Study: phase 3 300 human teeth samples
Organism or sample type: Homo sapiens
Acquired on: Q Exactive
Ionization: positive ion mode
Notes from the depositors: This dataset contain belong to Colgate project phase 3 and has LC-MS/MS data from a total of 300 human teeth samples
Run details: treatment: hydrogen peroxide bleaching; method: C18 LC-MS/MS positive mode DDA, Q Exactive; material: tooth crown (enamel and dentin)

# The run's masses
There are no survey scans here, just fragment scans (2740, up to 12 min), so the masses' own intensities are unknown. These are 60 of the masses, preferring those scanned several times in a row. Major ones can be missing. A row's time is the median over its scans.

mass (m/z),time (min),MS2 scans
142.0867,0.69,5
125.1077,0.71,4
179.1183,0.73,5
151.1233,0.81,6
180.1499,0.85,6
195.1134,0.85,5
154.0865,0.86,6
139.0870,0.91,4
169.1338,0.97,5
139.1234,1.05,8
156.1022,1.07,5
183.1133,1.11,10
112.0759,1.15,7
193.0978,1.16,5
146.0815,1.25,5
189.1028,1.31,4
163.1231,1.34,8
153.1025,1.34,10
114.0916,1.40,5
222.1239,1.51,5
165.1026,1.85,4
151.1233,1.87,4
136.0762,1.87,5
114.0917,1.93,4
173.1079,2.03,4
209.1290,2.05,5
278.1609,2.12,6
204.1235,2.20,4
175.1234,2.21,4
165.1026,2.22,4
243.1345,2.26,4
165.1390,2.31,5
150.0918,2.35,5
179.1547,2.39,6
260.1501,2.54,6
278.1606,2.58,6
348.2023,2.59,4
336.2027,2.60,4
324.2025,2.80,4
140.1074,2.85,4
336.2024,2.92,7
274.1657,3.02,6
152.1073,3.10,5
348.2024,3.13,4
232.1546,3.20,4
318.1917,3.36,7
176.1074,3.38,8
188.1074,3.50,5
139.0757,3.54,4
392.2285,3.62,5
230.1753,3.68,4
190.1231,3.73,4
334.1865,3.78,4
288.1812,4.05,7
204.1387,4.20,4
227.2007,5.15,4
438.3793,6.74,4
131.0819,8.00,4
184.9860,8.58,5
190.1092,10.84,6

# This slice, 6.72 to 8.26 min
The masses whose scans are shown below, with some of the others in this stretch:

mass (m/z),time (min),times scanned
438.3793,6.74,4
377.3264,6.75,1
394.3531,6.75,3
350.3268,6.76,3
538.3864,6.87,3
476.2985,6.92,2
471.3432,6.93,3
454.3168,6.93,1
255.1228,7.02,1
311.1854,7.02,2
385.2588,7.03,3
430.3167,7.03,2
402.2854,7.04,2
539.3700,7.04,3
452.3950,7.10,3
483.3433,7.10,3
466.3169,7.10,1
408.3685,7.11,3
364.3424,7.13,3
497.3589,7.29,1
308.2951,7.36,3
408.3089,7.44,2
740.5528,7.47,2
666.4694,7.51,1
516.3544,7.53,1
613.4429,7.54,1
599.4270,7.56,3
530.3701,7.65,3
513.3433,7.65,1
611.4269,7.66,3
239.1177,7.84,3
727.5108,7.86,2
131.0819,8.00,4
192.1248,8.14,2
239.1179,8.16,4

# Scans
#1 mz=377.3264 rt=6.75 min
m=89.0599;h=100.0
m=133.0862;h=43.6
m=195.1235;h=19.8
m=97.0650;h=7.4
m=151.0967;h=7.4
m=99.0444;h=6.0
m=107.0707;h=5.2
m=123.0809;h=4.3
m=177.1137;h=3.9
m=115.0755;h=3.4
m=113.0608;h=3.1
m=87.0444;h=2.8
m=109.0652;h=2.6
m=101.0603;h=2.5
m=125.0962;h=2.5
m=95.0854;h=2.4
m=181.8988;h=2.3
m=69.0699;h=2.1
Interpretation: Tentatively 2-[2-[2-(2-tridecoxyethoxy)ethoxy]ethoxy]ethanol, CCCCCCCCCCCCCOCCOCCOCCOCCO or a related isomer (C21H44O5, [M+H]+). Likely class: Organooxygen compounds.
Ranked candidates for C21H44O5 [M+H]+: 2-[2-[2-(2-tridecoxyethoxy)ethoxy]ethoxy]ethanol, CCCCCCCCCCCCCOCCOCCOCCOCCO 42%; not listed 58%
Fragment ions: 195.1235 = C8H19O5+; 151.0967 = C6H15O4+; 123.0809 = C8H11O+; 107.0707 = C4H11O3+; 99.0444 = C5H7O2+; 97.0650 = C6H9O+

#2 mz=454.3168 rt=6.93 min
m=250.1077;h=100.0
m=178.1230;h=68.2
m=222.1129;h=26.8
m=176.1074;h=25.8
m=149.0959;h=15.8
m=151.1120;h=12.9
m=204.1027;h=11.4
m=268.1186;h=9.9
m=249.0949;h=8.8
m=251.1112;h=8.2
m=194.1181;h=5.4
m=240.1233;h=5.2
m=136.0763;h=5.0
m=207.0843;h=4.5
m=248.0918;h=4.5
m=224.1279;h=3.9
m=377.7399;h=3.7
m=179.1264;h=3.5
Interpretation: Best ion formula, uncertain: C25H44NO6+. Another ion of the same compound would help confirm this.
Fragment ions: 268.1186 = C13H18NO5+; 248.0918 = C13H14NO4+; 240.1233 = C12H18NO4+; 222.1129 = C12H16NO3+; 204.1027 = C12H14NO2+; 194.1181 = C11H16NO2+; 178.1230 = C11H16NO+; 176.1074 = C11H14NO+; 151.1120 = C10H15O+; 149.0959 = C10H13O+; 136.0763 = C8H10NO+

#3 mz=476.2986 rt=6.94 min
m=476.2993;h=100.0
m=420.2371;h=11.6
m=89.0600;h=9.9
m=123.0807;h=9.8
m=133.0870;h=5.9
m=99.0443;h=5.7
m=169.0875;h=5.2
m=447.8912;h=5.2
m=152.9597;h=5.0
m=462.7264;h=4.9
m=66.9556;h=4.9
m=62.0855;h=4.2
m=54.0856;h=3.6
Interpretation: Best ion formula, uncertain: C25H43NNaO6+. This scan alone may not settle the call.
Fragment ions: 476.2993 = precursor; 420.2371 = C21H35NNaO6+ (C4H8 lost); 169.0875 = C10H12NNa+•; 123.0807 = C8H11O+; 99.0443 = C5H7O2+

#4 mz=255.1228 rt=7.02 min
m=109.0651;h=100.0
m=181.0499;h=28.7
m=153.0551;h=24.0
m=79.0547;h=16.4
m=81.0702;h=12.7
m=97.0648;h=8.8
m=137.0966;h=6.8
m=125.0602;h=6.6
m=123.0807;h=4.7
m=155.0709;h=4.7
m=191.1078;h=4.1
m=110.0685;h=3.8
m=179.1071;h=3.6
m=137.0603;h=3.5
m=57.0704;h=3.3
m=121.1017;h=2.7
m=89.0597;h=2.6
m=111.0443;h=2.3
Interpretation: C13H19O5+; most likely C13H18O5 as [M+H]+. No structure assigned.
Fragment ions: 191.1078 = C12H15O2+ (CH2O2 + H2O lost); 181.0499 = C9H9O4+ (C4H10O lost); 155.0709 = C8H11O3+; 153.0551 = C8H9O3+; 137.0966 = C9H13O+; 125.0602 = C7H9O2+; 123.0807 = C8H11O+; 109.0651 = C7H9O+; 97.0648 = C6H9O+; 81.0702 = C6H9+; 79.0547 = C6H7+

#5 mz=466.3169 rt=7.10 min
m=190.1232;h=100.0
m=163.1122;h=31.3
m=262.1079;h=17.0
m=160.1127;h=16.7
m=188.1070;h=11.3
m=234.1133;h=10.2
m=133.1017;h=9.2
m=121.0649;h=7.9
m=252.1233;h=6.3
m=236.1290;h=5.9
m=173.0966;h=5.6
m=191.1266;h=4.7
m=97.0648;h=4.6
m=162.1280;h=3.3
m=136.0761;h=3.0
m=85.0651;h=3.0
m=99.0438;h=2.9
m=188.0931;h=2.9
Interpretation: Best ion formula, uncertain: C26H44NO6+. Another ion of the same compound would help confirm this.
Fragment ions: 252.1233 = C13H18NO4+; 236.1290 = C13H18NO3+; 234.1133 = C13H16NO3+; 190.1232 = C12H16NO+; 188.1070 = C12H14NO+; 173.0966 = C12H13O+; 163.1122 = C11H15O+; 160.1127 = C11H14N+; 133.1017 = C10H13+; 121.0649 = C8H9O+; 97.0648 = C6H9O+

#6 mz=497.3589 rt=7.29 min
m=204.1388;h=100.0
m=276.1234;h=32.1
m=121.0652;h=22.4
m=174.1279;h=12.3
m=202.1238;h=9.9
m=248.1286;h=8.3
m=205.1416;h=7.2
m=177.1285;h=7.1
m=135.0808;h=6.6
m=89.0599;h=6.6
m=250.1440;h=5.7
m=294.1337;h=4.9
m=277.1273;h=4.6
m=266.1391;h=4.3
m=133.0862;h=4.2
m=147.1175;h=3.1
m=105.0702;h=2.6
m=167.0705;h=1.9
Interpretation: Fragments with one fitting formula: 174.1279 C12H16N+, 135.0808 C9H11O+, 121.0652 C8H9O+, 89.0599 C4H9O2+. Ranked ion formulas (unconfirmed): C27H49N2O6+ 0.25. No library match.

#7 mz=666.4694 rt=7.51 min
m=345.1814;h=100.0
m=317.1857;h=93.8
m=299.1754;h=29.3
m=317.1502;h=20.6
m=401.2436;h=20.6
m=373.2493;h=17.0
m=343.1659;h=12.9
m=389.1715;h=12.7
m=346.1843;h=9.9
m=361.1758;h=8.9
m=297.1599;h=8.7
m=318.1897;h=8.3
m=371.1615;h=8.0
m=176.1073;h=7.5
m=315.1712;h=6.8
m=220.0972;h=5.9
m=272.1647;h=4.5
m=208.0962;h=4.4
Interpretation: Best ion formula, uncertain: C36H64N3O8+.
Fragment ions: 373.2493 = C22H33N2O3+; 361.1758 = C19H25N2O5+; 345.1814 = C19H25N2O4+; 343.1659 = C19H23N2O4+; 317.1502 = C17H21N2O4+; 315.1712 = C18H23N2O3+; 299.1754 = C18H23N2O2+; 297.1599 = C18H21N2O2+; 272.1647 = C17H22NO2+; 220.0972 = C12H14NO3+; 176.1073 = C11H14NO+

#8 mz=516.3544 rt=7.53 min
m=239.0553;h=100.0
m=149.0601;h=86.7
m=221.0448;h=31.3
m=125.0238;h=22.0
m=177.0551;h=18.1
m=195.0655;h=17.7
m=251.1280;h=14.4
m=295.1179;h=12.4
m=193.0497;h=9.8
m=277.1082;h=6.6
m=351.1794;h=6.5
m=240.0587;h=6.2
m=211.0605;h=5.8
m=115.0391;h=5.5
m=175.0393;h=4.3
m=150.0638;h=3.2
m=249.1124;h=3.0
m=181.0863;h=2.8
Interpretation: C27H50NO8+; most likely C27H46O8 as [M+NH4]+. No structure assigned. This scan alone may not settle the call.
Fragment ions: 277.1082 = C15H17O5+; 251.1280 = C14H19O4+; 239.0553 = C11H11O6+; 221.0448 = C11H9O5+; 211.0605 = C10H11O5+; 195.0655 = C10H11O4+; 193.0497 = C10H9O4+; 177.0551 = C10H9O3+; 175.0393 = C10H7O3+; 149.0601 = C9H9O2+; 125.0238 = C6H5O3+; 115.0391 = C5H7O3+

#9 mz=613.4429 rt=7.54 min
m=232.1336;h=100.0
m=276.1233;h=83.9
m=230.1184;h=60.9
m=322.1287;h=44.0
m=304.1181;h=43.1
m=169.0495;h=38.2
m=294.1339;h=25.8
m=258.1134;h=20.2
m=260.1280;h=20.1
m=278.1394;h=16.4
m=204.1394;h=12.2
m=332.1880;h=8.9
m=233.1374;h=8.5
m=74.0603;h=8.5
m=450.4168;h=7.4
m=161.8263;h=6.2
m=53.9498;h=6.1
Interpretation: Fragments with one fitting formula: 74.0603 C3H8NO+. Ranked ion formulas (unconfirmed): C33H61N2O8+ 0.44. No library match.

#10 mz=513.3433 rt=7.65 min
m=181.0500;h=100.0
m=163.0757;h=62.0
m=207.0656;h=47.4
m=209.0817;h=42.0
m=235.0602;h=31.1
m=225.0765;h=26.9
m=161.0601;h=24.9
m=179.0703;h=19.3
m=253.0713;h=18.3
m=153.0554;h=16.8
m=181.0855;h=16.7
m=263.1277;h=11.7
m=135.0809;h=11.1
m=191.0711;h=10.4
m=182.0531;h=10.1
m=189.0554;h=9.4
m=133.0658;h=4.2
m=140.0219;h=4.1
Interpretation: C28H49O8+; most likely C28H48O8 as [M+H]+. No structure assigned.
Fragment ions: 263.1277 = C15H19O4+; 253.0713 = C12H13O6+; 235.0602 = C12H11O5+; 225.0765 = C11H13O5+; 209.0817 = C11H13O4+; 207.0656 = C11H11O4+; 191.0711 = C11H11O3+; 189.0554 = C11H9O3+; 181.0855 = C10H13O3+; 181.0500 = C9H9O4+; 179.0703 = C10H11O3+; 163.0757 = C10H11O2+; 161.0601 = C10H9O2+; 153.0554 = C8H9O3+; 135.0809 = C9H11O+; 133.0658 = C9H9O+

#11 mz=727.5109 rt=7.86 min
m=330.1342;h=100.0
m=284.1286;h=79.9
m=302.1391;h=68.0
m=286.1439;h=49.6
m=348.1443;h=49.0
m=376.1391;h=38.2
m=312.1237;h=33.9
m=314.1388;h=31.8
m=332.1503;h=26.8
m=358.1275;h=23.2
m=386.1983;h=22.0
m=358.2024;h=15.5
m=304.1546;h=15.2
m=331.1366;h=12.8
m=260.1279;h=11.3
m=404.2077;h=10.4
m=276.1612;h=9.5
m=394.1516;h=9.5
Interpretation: Ranked ion formulas (unconfirmed): C39H71N2O10+ 0.48. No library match.

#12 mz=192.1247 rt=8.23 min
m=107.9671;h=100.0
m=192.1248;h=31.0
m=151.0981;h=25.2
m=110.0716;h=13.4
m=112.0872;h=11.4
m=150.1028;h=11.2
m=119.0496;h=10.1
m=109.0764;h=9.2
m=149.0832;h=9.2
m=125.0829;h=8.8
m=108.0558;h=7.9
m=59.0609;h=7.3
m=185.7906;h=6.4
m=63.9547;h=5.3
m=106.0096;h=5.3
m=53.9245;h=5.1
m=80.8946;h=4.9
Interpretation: Composition C9H14N5+; not identified further. Some main peaks are unassigned, so the spectrum may be mixed.

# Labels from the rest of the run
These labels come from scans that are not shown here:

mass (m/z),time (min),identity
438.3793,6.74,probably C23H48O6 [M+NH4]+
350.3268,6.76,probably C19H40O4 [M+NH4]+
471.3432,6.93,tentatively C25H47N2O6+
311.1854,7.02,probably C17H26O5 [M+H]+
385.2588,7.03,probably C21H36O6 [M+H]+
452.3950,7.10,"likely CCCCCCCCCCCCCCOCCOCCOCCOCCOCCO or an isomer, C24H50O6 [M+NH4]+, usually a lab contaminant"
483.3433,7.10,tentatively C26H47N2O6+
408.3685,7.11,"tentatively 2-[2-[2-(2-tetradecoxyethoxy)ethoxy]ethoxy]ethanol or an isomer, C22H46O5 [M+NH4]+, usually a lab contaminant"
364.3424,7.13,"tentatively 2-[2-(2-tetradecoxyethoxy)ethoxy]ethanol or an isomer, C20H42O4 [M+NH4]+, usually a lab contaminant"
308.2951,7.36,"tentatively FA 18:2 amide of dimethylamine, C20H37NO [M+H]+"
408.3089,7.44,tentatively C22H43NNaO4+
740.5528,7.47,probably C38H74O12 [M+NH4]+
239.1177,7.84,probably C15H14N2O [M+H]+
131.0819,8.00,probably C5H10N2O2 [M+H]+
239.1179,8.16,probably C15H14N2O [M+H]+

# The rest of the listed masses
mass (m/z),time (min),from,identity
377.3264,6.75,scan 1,"tentatively 2-[2-[2-(2-tridecoxyethoxy)ethoxy]ethoxy]ethanol or an isomer, C21H44O5 [M+H]+, usually a lab contaminant"
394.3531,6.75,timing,"probably [M+NH4]+ of the molecule that gives 377.3264 (C21H44O5), usually a lab contaminant"
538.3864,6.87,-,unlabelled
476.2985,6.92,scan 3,tentatively C25H43NNaO6+
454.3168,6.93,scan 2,tentatively C25H44NO6+
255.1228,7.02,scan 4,probably C13H18O5 [M+H]+
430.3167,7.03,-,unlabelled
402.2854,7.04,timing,probably [M+NH4]+ of the molecule that gives 385.2588 (C21H36O6)
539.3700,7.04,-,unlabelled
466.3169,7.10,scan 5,tentatively C26H44NO6+
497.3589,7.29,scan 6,unlabelled
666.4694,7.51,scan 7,tentatively C36H64N3O8+
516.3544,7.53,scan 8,probably C27H46O8 [M+NH4]+
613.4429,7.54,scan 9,unlabelled
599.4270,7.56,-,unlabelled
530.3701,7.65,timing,probably [M+NH4]+ of the molecule that gives 513.3433 (C28H48O8)
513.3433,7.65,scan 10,probably C28H48O8 [M+H]+
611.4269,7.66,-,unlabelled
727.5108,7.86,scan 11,unlabelled
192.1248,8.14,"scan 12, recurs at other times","probably C9H14N5+ (the spectrum may be mixed) (perhaps background, or a peak's tail)"

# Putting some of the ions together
- At 6.75 min, 2 masses probably come from one molecule, tentatively 2-[2-[2-(2-tridecoxyethoxy)ethoxy]ethoxy]ethanol or an isomer (C21H44O5), usually a lab contaminant: 377.3264 [M+H]+ and 394.3531 [M+NH4]+.
- At 7.03 min, 2 masses probably come from one molecule, C21H36O6: 385.2588 [M+H]+ and 402.2854 [M+NH4]+.
- At 7.65 min, 2 masses probably come from one molecule, C28H48O8: 513.3433 [M+H]+ and 530.3701 [M+NH4]+.